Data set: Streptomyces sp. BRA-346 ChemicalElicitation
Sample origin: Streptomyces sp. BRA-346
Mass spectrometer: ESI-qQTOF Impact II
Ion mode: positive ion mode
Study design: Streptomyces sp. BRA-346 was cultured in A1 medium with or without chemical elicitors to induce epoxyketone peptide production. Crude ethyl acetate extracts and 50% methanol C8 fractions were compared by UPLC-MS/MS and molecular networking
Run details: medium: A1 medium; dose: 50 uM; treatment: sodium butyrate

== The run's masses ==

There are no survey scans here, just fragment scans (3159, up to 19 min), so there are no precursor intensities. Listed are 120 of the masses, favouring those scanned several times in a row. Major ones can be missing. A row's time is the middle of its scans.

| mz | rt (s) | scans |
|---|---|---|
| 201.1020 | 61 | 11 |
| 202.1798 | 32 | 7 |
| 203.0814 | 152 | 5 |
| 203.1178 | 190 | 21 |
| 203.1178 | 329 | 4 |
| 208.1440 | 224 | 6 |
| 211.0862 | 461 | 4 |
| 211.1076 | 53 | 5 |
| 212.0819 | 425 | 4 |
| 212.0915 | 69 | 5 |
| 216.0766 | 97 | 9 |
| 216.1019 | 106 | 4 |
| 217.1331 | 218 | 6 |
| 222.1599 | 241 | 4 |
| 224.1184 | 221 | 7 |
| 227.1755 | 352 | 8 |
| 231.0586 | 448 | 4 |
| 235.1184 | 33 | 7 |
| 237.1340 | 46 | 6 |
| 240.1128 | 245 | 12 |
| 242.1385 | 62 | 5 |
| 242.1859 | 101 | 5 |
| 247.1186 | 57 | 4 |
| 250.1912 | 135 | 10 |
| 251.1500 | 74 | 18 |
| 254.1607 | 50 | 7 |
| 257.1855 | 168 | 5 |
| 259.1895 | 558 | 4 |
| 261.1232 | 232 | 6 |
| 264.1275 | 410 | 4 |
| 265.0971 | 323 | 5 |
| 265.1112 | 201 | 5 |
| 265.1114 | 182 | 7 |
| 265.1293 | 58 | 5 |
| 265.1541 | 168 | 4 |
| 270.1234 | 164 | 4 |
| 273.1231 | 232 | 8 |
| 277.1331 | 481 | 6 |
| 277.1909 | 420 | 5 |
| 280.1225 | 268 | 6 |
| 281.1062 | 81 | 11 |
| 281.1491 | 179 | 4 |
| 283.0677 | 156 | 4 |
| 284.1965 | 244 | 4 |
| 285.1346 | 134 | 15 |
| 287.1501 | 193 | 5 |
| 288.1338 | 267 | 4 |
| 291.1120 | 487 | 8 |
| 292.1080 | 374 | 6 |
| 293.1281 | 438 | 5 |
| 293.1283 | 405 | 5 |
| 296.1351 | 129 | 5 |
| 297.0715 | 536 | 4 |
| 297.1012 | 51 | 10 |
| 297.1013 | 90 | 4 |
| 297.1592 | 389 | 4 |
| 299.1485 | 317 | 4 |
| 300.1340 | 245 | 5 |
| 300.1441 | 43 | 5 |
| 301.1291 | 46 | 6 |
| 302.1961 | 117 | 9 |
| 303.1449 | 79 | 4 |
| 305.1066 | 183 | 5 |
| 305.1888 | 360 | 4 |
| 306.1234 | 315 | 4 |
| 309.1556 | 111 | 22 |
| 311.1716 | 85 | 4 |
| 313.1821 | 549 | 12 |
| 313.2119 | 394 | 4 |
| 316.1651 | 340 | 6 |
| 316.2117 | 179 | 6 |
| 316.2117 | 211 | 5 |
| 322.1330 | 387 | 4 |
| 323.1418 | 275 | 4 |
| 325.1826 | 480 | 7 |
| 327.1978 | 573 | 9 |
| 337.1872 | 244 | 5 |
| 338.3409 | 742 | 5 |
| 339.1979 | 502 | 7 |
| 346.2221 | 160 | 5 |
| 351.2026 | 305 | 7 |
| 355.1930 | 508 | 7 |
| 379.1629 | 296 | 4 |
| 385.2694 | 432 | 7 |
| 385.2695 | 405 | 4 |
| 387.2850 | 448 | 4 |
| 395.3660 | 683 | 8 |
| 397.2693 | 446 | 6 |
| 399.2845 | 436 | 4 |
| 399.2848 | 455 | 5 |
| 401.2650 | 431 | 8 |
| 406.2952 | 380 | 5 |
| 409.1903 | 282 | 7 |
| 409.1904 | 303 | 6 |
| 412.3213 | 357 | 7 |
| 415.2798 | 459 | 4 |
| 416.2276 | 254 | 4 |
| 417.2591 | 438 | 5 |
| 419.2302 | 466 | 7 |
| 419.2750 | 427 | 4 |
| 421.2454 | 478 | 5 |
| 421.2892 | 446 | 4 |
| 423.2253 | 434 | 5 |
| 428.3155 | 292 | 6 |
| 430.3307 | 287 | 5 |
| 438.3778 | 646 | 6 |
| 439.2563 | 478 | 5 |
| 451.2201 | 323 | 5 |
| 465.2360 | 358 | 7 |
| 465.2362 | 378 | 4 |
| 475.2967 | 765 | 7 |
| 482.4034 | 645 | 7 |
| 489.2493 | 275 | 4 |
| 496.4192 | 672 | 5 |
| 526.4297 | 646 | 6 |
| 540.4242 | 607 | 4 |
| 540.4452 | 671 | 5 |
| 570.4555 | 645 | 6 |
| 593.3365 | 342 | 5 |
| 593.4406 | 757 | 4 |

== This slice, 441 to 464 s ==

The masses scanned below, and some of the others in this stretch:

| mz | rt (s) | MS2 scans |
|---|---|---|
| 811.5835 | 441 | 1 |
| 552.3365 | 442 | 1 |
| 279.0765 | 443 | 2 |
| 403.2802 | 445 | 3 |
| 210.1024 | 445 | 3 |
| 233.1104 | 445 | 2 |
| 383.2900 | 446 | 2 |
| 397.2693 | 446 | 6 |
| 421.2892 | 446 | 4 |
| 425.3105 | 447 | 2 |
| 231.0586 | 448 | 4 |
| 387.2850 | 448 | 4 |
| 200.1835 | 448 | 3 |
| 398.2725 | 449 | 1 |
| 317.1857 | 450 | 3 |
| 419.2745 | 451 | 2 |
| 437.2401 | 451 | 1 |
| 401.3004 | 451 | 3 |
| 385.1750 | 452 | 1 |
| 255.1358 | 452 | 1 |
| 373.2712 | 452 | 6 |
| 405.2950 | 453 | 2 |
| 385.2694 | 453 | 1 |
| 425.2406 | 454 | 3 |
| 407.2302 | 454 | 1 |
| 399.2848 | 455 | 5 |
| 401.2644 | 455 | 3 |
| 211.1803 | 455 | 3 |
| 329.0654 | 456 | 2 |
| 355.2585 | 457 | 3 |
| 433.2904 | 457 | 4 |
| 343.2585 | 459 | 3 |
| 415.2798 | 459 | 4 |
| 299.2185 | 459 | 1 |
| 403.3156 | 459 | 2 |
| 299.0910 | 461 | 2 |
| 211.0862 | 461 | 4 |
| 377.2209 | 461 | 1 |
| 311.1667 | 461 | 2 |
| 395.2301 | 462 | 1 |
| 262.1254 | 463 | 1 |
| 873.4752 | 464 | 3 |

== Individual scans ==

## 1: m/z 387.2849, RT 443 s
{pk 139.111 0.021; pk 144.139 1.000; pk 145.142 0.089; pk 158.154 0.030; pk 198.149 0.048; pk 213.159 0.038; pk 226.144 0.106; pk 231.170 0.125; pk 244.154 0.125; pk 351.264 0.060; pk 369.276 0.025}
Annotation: Likely formula C20H38N2O5 ([M+H]+, ion C20H39N2O5+). Confidence 0.97. Likely class: Carboxylic acids and derivatives.
Peak formulas, by exact mass: 351.264: C20H35N2O3+ loss of 2 H2O; 244.154: C12H22NO4+; 231.170: C11H23N2O3+; 226.144: C12H20NO3+; 198.149: C11H20NO2+; 144.139: C8H18NO+

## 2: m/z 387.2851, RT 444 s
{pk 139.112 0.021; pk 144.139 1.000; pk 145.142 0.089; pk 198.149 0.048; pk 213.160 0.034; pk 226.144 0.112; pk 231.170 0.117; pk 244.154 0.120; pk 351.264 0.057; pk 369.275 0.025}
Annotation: Likely formula C20H38N2O5 ([M+H]+, ion C20H39N2O5+). Confidence 0.97.
Peak formulas, by exact mass: 351.264: C20H35N2O3+ loss of 2 H2O; 244.154: C12H22NO4+; 231.170: C11H23N2O3+; 226.144: C12H20NO3+; 198.149: C11H20NO2+; 144.139: C8H18NO+

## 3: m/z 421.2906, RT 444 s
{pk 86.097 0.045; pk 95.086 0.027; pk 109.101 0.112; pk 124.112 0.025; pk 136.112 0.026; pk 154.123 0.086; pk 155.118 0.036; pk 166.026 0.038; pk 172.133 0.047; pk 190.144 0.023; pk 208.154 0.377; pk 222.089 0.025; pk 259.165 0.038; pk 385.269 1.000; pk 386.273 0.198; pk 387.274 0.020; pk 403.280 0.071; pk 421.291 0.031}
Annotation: Likely formula C20H40N2O7 ([M+H]+, ion C20H41N2O7+). Confidence 0.91. Likely class: Carboxylic acids and derivatives.
Peak formulas, by exact mass: 421.291: C20H41N2O7+ (precursor); 403.280: C20H39N2O6+ loss of H2O; 385.269: C20H37N2O5+ loss of 2 H2O; 208.154: C9H22NO4+; 172.133: C9H18NO2+; 154.123: C9H16NO+; 109.101: C8H13+; 86.097: C5H12N+

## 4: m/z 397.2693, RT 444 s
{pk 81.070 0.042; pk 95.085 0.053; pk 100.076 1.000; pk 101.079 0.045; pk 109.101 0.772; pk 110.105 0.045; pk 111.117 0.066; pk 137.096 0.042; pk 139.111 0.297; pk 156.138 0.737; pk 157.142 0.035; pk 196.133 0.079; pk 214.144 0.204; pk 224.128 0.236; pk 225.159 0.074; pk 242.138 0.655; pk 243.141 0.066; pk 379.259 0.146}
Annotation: Composition C21H37N2O5+; not identified further. Confidence 0.98.
Peak formulas, by exact mass: 379.259: C21H35N2O4+ loss of H2O; 242.138: C12H20NO4+; 225.159: C12H21N2O2+; 224.128: C12H18NO3+; 214.144: C11H20NO3+; 196.133: C11H18NO2+; 156.138: C9H18NO+; 139.111: C9H15O+; 137.096: C9H13O+; 111.117: C8H15+; 109.101: C8H13+; 100.076: C5H10NO+; 95.085: C7H11+; 81.070: C6H9+

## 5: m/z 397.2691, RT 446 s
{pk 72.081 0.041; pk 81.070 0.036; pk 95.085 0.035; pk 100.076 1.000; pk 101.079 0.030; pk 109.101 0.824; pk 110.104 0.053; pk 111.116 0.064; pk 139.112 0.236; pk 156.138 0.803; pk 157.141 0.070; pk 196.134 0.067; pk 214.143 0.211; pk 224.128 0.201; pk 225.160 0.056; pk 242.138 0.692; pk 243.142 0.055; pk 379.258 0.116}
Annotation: Composition C21H37N2O5+; not identified further. Confidence 0.98.
Peak formulas, by exact mass: 379.258: C21H35N2O4+ loss of H2O; 242.138: C12H20NO4+; 225.160: C12H21N2O2+; 224.128: C12H18NO3+; 214.143: C11H20NO3+; 196.134: C11H18NO2+; 156.138: C9H18NO+; 139.112: C9H15O+; 111.116: C8H15+; 109.101: C8H13+; 100.076: C5H10NO+; 72.081: C4H10N+

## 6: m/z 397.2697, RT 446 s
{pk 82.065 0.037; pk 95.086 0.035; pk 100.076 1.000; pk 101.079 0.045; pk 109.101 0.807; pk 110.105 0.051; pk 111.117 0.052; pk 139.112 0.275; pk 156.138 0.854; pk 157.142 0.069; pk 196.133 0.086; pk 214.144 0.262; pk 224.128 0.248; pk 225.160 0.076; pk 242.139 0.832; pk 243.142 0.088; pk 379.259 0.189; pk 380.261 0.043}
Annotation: Composition C21H37N2O5+; not identified further. Confidence 0.98.
Peak formulas, by exact mass: 379.259: C21H35N2O4+ loss of H2O; 242.139: C12H20NO4+; 225.160: C12H21N2O2+; 224.128: C12H18NO3+; 214.144: C11H20NO3+; 196.133: C11H18NO2+; 156.138: C9H18NO+; 139.112: C9H15O+; 111.117: C8H15+; 109.101: C8H13+; 100.076: C5H10NO+

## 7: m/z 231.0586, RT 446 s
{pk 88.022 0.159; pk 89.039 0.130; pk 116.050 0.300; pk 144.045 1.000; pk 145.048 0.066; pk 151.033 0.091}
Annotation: Tentatively 3-(4,5-dihydro-1,3-thiazole-2-carbonyl)-1H-indole, O=C(C1=NCCS1)c1c[nH]c2ccccc12 (C12H10N2OS, [M+H]+). Confidence 0.55. Likely class: Indoles and derivatives.
Chance of each structure for C12H10N2OS [M+H]+: 3-(4,5-dihydro-1,3-thiazole-2-carbonyl)-1H-indole, O=C(C1=NCCS1)c1c[nH]c2ccccc12 0.55; something else 0.45
Peak formulas, by exact mass: 151.033: C7H7N2S+ loss of C5H4O; 144.045: C9H6NO+ loss of C3H5NS; 116.050: C8H6N+; 89.039: C7H5+; 88.022: C3H6NS+

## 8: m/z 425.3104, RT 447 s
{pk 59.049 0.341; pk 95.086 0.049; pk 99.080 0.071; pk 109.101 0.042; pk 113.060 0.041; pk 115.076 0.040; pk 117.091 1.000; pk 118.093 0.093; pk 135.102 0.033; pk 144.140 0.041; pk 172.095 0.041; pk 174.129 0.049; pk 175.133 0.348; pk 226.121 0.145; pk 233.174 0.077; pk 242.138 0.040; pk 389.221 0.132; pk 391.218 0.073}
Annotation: Tentative: PPG (7) (C21H44O8, [M+H]+), CC(O)COC(C)COC(C)COC(C)COC(C)COC(C)COC(C)CO, or a close isomer.
Peak formulas, by exact mass: 233.174: C12H25O4+; 175.133: C9H19O3+; 117.091: C6H13O2+; 99.080: C6H11O+; 59.049: C3H7O+

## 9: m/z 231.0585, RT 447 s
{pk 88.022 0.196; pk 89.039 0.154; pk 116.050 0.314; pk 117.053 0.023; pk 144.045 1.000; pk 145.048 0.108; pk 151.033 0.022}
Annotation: Tentatively 3-(4,5-dihydro-1,3-thiazole-2-carbonyl)-1H-indole, O=C(C1=NCCS1)c1c[nH]c2ccccc12 (C12H10N2OS, [M+H]+). Confidence 0.55. Likely class: Indoles and derivatives.
Chance of each structure for C12H10N2OS [M+H]+: 3-(4,5-dihydro-1,3-thiazole-2-carbonyl)-1H-indole, O=C(C1=NCCS1)c1c[nH]c2ccccc12 0.55; something else 0.45
Peak formulas, by exact mass: 144.045: C9H6NO+ loss of C3H5NS; 116.050: C8H6N+; 89.039: C7H5+; 88.022: C3H6NS+

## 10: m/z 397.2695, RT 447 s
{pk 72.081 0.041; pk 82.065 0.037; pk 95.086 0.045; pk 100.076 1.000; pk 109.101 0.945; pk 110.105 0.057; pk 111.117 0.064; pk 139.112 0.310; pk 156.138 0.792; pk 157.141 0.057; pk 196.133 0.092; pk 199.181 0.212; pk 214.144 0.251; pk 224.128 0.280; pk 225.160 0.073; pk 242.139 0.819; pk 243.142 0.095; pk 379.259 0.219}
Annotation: Composition C21H37N2O5+; not identified further. Confidence 0.98.
Peak formulas, by exact mass: 379.259: C21H35N2O4+ loss of H2O; 242.139: C12H20NO4+; 225.160: C12H21N2O2+; 224.128: C12H18NO3+; 214.144: C11H20NO3+; 199.181: C11H23N2O+; 196.133: C11H18NO2+; 156.138: C9H18NO+; 139.112: C9H15O+; 111.117: C8H15+; 109.101: C8H13+; 100.076: C5H10NO+; 95.086: C7H11+; 72.081: C4H10N+

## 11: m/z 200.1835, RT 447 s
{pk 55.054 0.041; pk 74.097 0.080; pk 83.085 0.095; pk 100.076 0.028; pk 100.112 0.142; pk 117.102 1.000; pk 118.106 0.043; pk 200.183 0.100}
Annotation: No confident formula. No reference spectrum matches.

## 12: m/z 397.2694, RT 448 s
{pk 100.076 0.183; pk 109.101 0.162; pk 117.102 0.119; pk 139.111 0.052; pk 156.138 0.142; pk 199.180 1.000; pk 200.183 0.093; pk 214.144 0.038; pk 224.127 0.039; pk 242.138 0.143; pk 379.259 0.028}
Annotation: Composition C21H37N2O5+; not identified further. Confidence 0.96.
Peak formulas, by exact mass: 242.138: C12H20NO4+; 199.180: C11H23N2O+; 156.138: C9H18NO+; 139.111: C9H15O+; 117.102: C5H13N2O+; 109.101: C8H13+; 100.076: C5H10NO+

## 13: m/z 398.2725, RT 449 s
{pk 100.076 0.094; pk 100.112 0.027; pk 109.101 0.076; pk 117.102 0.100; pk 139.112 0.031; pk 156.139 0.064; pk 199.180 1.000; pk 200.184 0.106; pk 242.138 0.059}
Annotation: Likely formula C21H36N2O5 ([M+H]+, ion C21H37N2O5+). What was isolated is the M+1 isotope of that ion. Confidence 0.81.

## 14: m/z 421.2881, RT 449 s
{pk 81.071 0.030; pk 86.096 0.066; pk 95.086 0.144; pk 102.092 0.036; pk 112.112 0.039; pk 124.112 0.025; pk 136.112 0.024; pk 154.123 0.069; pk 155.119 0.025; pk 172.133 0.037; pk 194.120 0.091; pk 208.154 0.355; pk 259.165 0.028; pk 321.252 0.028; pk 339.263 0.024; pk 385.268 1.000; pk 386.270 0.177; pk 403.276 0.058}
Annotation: Likely formula C20H40N2O7 ([M+H]+, ion C20H41N2O7+). Confidence 0.90. Likely class: Carboxylic acids and derivatives.
Peak formulas, by exact mass: 385.268: C20H37N2O5+ loss of 2 H2O; 208.154: C9H22NO4+; 154.123: C9H16NO+; 95.086: C7H11+; 86.096: C5H12N+

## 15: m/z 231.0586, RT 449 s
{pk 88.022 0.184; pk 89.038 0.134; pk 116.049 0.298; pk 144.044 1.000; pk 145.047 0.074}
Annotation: Tentatively 3-(4,5-dihydro-1,3-thiazole-2-carbonyl)-1H-indole, O=C(C1=NCCS1)c1c[nH]c2ccccc12 (C12H10N2OS, [M+H]+). Confidence 0.56. Likely class: Indoles and derivatives.
Chance of each structure for C12H10N2OS [M+H]+: 3-(4,5-dihydro-1,3-thiazole-2-carbonyl)-1H-indole, O=C(C1=NCCS1)c1c[nH]c2ccccc12 0.56; something else 0.44
Peak formulas, by exact mass: 144.044: C9H6NO+ loss of C3H5NS; 116.049: C8H6N+; 89.038: C7H5+; 88.022: C3H6NS+

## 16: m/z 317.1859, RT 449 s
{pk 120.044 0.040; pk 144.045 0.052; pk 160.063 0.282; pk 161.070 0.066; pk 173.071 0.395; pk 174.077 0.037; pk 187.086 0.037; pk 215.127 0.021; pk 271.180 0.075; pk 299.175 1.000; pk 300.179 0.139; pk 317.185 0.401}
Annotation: Likely formula C18H24N2O3 ([M+H]+, ion C18H25N2O3+). Confidence 0.99.
Chance of each structure for C18H24N2O3 [M+H]+: O=C(O)CCCCCCCCCc1nc2ccccc2c(=O)[nH]1 (in silico) 0.20; something else 0.80
Peak formulas, by exact mass: 317.185: C18H25N2O3+ (precursor); 299.175: C18H23N2O2+ loss of H2O; 271.180: C17H23N2O+ loss of CH2O2; 173.071: C10H9N2O+; 161.070: C9H9N2O+; 160.063: C9H8N2O+•; 144.045: C9H6NO+; 120.044: C7H6NO+

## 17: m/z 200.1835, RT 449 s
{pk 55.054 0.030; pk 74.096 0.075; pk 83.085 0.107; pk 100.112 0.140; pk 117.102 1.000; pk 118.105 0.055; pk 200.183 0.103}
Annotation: No confident formula. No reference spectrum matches.

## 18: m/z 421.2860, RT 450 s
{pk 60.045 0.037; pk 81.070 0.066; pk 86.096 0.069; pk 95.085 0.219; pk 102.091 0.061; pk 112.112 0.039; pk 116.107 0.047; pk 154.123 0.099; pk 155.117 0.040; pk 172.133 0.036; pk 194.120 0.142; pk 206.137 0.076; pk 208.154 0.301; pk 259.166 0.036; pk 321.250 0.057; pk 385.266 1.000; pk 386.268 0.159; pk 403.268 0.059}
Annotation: Neutral losses: 2 H2O to 385.266. By mass alone: 154.123 C9H16NO+, 95.085 C7H11+, 86.096 C5H12N+, 81.070 C6H9+. No confident formula. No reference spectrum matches.

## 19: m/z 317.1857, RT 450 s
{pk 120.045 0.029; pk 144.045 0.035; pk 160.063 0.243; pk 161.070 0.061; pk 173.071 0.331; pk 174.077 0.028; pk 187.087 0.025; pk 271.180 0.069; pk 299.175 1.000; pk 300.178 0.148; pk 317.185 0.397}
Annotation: Likely formula C18H24N2O3 ([M+H]+, ion C18H25N2O3+). Confidence 0.99.
Chance of each structure for C18H24N2O3 [M+H]+: O=C(O)CCCCCCCCCc1nc2ccccc2c(=O)[nH]1 (in silico) 0.20; something else 0.80
Peak formulas, by exact mass: 317.185: C18H25N2O3+ (precursor); 299.175: C18H23N2O2+ loss of H2O; 271.180: C17H23N2O+ loss of CH2O2; 173.071: C10H9N2O+; 161.070: C9H9N2O+; 160.063: C9H8N2O+•

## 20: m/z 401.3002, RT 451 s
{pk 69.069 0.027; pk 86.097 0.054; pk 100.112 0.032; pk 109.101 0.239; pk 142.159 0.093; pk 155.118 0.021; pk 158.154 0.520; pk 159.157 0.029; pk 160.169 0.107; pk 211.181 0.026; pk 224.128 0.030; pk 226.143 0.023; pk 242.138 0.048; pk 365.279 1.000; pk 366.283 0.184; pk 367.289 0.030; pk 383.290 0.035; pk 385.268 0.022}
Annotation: Best ion formula, uncertain: C21H41N2O5+. This scan alone may not settle the call. Confidence 0.69.
Peak formulas, by exact mass: 365.279: C21H37N2O3+ loss of 2 H2O; 242.138: C12H20NO4+; 160.169: C9H22NO+; 158.154: C9H20NO+; 142.159: C9H20N+; 109.101: C8H13+; 86.097: C5H12N+

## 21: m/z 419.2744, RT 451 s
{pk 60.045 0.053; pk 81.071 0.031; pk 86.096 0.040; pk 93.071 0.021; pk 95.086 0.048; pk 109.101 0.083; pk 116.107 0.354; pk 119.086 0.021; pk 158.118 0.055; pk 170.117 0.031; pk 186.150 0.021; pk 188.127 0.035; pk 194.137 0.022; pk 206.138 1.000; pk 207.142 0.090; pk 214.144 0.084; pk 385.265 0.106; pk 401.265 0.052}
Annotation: Likely formula C20H38N2O7 ([M+H]+, ion C20H39N2O7+). Confidence 0.71. Likely class: Carboxylic acids and derivatives.
Peak formulas, by exact mass: 401.265: C20H37N2O6+ loss of H2O; 214.144: C11H20NO3+; 206.138: C9H20NO4+; 158.118: C8H16NO2+; 116.107: C6H14NO+; 109.101: C8H13+; 95.086: C7H11+; 86.096: C5H12N+; 60.045: C2H6NO+

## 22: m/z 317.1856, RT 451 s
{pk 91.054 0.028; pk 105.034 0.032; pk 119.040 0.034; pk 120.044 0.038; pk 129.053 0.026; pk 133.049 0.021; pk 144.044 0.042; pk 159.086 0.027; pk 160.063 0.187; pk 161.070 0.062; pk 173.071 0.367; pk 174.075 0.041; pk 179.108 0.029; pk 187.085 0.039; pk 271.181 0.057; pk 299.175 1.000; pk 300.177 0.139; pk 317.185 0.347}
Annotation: Likely formula C18H24N2O3 ([M+H]+, ion C18H25N2O3+). Confidence 0.99.
Chance of each structure for C18H24N2O3 [M+H]+: O=C(O)CCCCCCCCCc1nc2ccccc2c(=O)[nH]1 (in silico) 0.20; something else 0.80
Peak formulas, by exact mass: 317.185: C18H25N2O3+ (precursor); 299.175: C18H23N2O2+ loss of H2O; 271.181: C17H23N2O+ loss of CH2O2; 173.071: C10H9N2O+; 161.070: C9H9N2O+; 160.063: C9H8N2O+•; 144.044: C9H6NO+

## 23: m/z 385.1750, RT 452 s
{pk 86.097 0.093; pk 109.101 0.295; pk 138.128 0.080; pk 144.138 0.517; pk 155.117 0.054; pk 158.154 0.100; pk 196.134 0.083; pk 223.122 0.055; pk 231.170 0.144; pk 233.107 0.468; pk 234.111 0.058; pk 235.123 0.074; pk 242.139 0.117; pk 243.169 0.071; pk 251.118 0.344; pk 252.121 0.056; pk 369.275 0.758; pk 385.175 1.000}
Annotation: By mass alone: 138.128 C9H16N+, 109.101 C8H13+, 86.097 C5H12N+. No confident formula. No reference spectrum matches.

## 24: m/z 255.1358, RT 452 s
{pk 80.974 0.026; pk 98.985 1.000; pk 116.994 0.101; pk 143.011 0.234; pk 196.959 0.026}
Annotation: Best ion formula, uncertain: C10H24O5P+. Confidence 0.68.
Peak formulas, by exact mass: 143.011: C2H8O5P+; 98.985: H4O4P+

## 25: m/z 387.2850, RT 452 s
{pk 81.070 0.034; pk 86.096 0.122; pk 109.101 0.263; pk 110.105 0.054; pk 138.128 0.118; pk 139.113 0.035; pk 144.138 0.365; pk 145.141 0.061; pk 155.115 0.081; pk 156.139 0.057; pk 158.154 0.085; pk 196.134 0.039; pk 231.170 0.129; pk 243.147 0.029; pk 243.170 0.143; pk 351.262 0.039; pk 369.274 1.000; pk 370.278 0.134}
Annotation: Likely formula C20H38N2O5 ([M+H]+, ion C20H39N2O5+). Confidence 0.85.
Peak formulas, by exact mass: 369.274: C20H37N2O4+ loss of H2O; 243.170: C12H23N2O3+; 231.170: C11H23N2O3+; 158.154: C9H20NO+; 156.139: C9H18NO+; 144.138: C8H18NO+; 138.128: C9H16N+; 109.101: C8H13+; 86.096: C5H12N+

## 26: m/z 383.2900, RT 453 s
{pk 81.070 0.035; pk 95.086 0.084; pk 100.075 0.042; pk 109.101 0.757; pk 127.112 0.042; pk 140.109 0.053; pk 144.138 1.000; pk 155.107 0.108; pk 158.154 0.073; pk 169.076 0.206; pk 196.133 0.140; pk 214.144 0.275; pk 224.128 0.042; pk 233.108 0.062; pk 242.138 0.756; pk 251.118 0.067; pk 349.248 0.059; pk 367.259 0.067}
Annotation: Composition C21H39N2O4+; not identified further. Confidence 0.93. Likely class: Carboxylic acids and derivatives.
Peak formulas, by exact mass: 367.259: C20H35N2O4+ loss of CH4; 349.248: C20H33N2O3+; 242.138: C12H20NO4+; 224.128: C12H18NO3+; 214.144: C11H20NO3+; 196.133: C11H18NO2+; 169.076: C11H9N2+; 158.154: C9H20NO+; 155.107: C9H15O2+; 144.138: C8H18NO+; 127.112: C8H15O+; 109.101: C8H13+; 100.075: C5H10NO+; 95.086: C7H11+

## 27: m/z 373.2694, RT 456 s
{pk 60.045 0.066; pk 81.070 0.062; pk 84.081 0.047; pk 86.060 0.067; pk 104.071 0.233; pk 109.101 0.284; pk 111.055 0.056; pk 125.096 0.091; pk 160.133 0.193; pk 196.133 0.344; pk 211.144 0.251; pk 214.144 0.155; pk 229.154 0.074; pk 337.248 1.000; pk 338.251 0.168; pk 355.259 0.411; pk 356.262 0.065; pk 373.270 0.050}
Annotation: Likely formula C19H36N2O5 ([M+H]+, ion C19H37N2O5+). Confidence 0.92. Likely class: Carboxylic acids and derivatives.
Peak formulas, by exact mass: 373.270: C19H37N2O5+ (precursor); 355.259: C19H35N2O4+ loss of H2O; 337.248: C19H33N2O3+ loss of 2 H2O; 229.154: C11H21N2O3+; 214.144: C11H20NO3+; 211.144: C11H19N2O2+; 196.133: C11H18NO2+; 160.133: C8H18NO2+; 125.096: C8H13O+; 111.055: C5H7N2O+; 109.101: C8H13+; 104.071: C4H10NO2+; 86.060: C4H8NO+; 84.081: C5H10N+; 81.070: C6H9+; 60.045: C2H6NO+

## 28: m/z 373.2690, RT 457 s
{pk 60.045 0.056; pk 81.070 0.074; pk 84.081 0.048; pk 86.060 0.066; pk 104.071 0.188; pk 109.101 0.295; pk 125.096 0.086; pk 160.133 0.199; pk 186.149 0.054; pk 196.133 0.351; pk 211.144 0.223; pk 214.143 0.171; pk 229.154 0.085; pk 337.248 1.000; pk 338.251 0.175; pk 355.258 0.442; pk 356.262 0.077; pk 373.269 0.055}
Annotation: Likely formula C19H36N2O5 ([M+H]+, ion C19H37N2O5+). Confidence 0.92. Likely class: Carboxylic acids and derivatives.
Peak formulas, by exact mass: 373.269: C19H37N2O5+ (precursor); 355.258: C19H35N2O4+ loss of H2O; 337.248: C19H33N2O3+ loss of 2 H2O; 229.154: C11H21N2O3+; 214.143: C11H20NO3+; 211.144: C11H19N2O2+; 196.133: C11H18NO2+; 186.149: C10H20NO2+; 160.133: C8H18NO2+; 125.096: C8H13O+; 109.101: C8H13+; 104.071: C4H10NO2+; 86.060: C4H8NO+; 84.081: C5H10N+; 81.070: C6H9+; 60.045: C2H6NO+

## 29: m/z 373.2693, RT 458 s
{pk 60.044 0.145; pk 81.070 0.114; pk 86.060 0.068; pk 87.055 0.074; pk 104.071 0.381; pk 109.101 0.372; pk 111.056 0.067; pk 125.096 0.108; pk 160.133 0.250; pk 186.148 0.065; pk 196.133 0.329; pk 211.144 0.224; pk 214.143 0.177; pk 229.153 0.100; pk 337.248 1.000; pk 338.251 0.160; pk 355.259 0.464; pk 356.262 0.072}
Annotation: Likely formula C19H36N2O5 ([M+H]+, ion C19H37N2O5+). Confidence 0.92. Likely class: Carboxylic acids and derivatives.
Peak formulas, by exact mass: 355.259: C19H35N2O4+ loss of H2O; 337.248: C19H33N2O3+ loss of 2 H2O; 214.143: C11H20NO3+; 211.144: C11H19N2O2+; 196.133: C11H18NO2+; 186.148: C10H20NO2+; 160.133: C8H18NO2+; 125.096: C8H13O+; 111.056: C5H7N2O+; 109.101: C8H13+; 104.071: C4H10NO2+; 87.055: C3H7N2O+; 86.060: C4H8NO+; 81.070: C6H9+; 60.044: C2H6NO+

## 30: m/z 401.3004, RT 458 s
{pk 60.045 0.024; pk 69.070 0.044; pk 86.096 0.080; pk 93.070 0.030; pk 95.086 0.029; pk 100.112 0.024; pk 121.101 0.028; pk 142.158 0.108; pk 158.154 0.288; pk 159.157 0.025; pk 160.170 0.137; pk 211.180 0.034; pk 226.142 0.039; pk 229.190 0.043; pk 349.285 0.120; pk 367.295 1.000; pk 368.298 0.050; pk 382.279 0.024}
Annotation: Formula C21H40N2O5 ([M+H]+), rings plus double bonds: 3. No structure assigned.
Peak formulas, by exact mass: 229.190: C12H25N2O2+; 160.170: C9H22NO+; 158.154: C9H20NO+; 142.158: C9H20N+; 86.096: C5H12N+; 69.070: C5H9+

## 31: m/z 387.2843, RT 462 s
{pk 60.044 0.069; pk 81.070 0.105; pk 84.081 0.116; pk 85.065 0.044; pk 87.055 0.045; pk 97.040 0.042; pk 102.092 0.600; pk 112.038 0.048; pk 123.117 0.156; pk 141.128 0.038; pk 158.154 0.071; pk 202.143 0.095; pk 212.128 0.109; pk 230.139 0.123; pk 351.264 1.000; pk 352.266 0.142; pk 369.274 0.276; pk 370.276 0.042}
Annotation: Likely formula C20H38N2O5 ([M+H]+, ion C20H39N2O5+). Confidence 0.97.
Peak formulas, by exact mass: 369.274: C20H37N2O4+ loss of H2O; 351.264: C20H35N2O3+ loss of 2 H2O; 230.139: C11H20NO4+; 212.128: C11H18NO3+; 202.143: C10H20NO3+; 158.154: C9H20NO+; 123.117: C9H15+; 102.092: C5H12NO+; 97.040: C4H5N2O+; 87.055: C3H7N2O+; 85.065: C5H9O+; 84.081: C5H10N+; 81.070: C6H9+; 60.044: C2H6NO+

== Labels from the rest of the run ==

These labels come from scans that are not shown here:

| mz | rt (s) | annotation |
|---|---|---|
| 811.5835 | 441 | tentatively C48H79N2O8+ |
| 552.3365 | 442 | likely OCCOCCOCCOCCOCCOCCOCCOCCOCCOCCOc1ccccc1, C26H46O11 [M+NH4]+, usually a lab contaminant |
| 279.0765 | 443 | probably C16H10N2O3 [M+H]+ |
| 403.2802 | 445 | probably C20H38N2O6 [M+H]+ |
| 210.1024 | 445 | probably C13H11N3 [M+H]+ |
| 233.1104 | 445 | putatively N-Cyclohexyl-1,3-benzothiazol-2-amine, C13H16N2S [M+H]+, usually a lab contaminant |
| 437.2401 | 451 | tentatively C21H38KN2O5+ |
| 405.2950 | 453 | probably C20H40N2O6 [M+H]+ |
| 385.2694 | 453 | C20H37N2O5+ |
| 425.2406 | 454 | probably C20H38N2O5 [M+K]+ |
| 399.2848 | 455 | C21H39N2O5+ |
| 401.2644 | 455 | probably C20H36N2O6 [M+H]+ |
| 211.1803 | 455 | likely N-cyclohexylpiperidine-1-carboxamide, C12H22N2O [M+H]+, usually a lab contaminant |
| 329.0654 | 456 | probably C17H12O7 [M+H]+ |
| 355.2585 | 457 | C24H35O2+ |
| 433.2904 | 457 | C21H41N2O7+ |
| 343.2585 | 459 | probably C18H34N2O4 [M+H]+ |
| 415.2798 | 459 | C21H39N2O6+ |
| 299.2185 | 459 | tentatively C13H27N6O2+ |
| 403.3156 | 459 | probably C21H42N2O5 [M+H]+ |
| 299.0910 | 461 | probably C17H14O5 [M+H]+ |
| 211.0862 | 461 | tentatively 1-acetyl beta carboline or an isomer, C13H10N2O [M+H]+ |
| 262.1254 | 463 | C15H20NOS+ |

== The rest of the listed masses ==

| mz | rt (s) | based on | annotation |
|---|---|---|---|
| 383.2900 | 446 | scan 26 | C21H39N2O4+ |
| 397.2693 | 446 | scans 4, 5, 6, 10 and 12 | C21H37N2O5+ |
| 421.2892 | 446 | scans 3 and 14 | probably C20H40N2O7 [M+H]+ |
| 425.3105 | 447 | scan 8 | tentatively PPG (7) or an isomer, C21H44O8 [M+H]+, usually a lab contaminant |
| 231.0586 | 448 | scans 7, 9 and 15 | tentatively 3-(4,5-dihydro-1,3-thiazole-2-carbonyl)-1H-indole, C12H10N2OS [M+H]+ |
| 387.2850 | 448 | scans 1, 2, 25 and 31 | probably C20H38N2O5 [M+H]+ |
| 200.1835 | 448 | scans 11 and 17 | no label |
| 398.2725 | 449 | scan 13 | perhaps an isotope peak of C21H37N2O5+ |
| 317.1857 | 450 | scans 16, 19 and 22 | probably C18H24N2O3 [M+H]+ |
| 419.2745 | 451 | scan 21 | probably C20H38N2O7 [M+H]+ |
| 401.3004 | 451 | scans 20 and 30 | probably C21H40N2O5 [M+H]+ |
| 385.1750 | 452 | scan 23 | no label |
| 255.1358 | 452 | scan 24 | tentatively C10H24O5P+ |
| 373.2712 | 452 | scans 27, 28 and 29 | probably C19H36N2O5 [M+H]+ |
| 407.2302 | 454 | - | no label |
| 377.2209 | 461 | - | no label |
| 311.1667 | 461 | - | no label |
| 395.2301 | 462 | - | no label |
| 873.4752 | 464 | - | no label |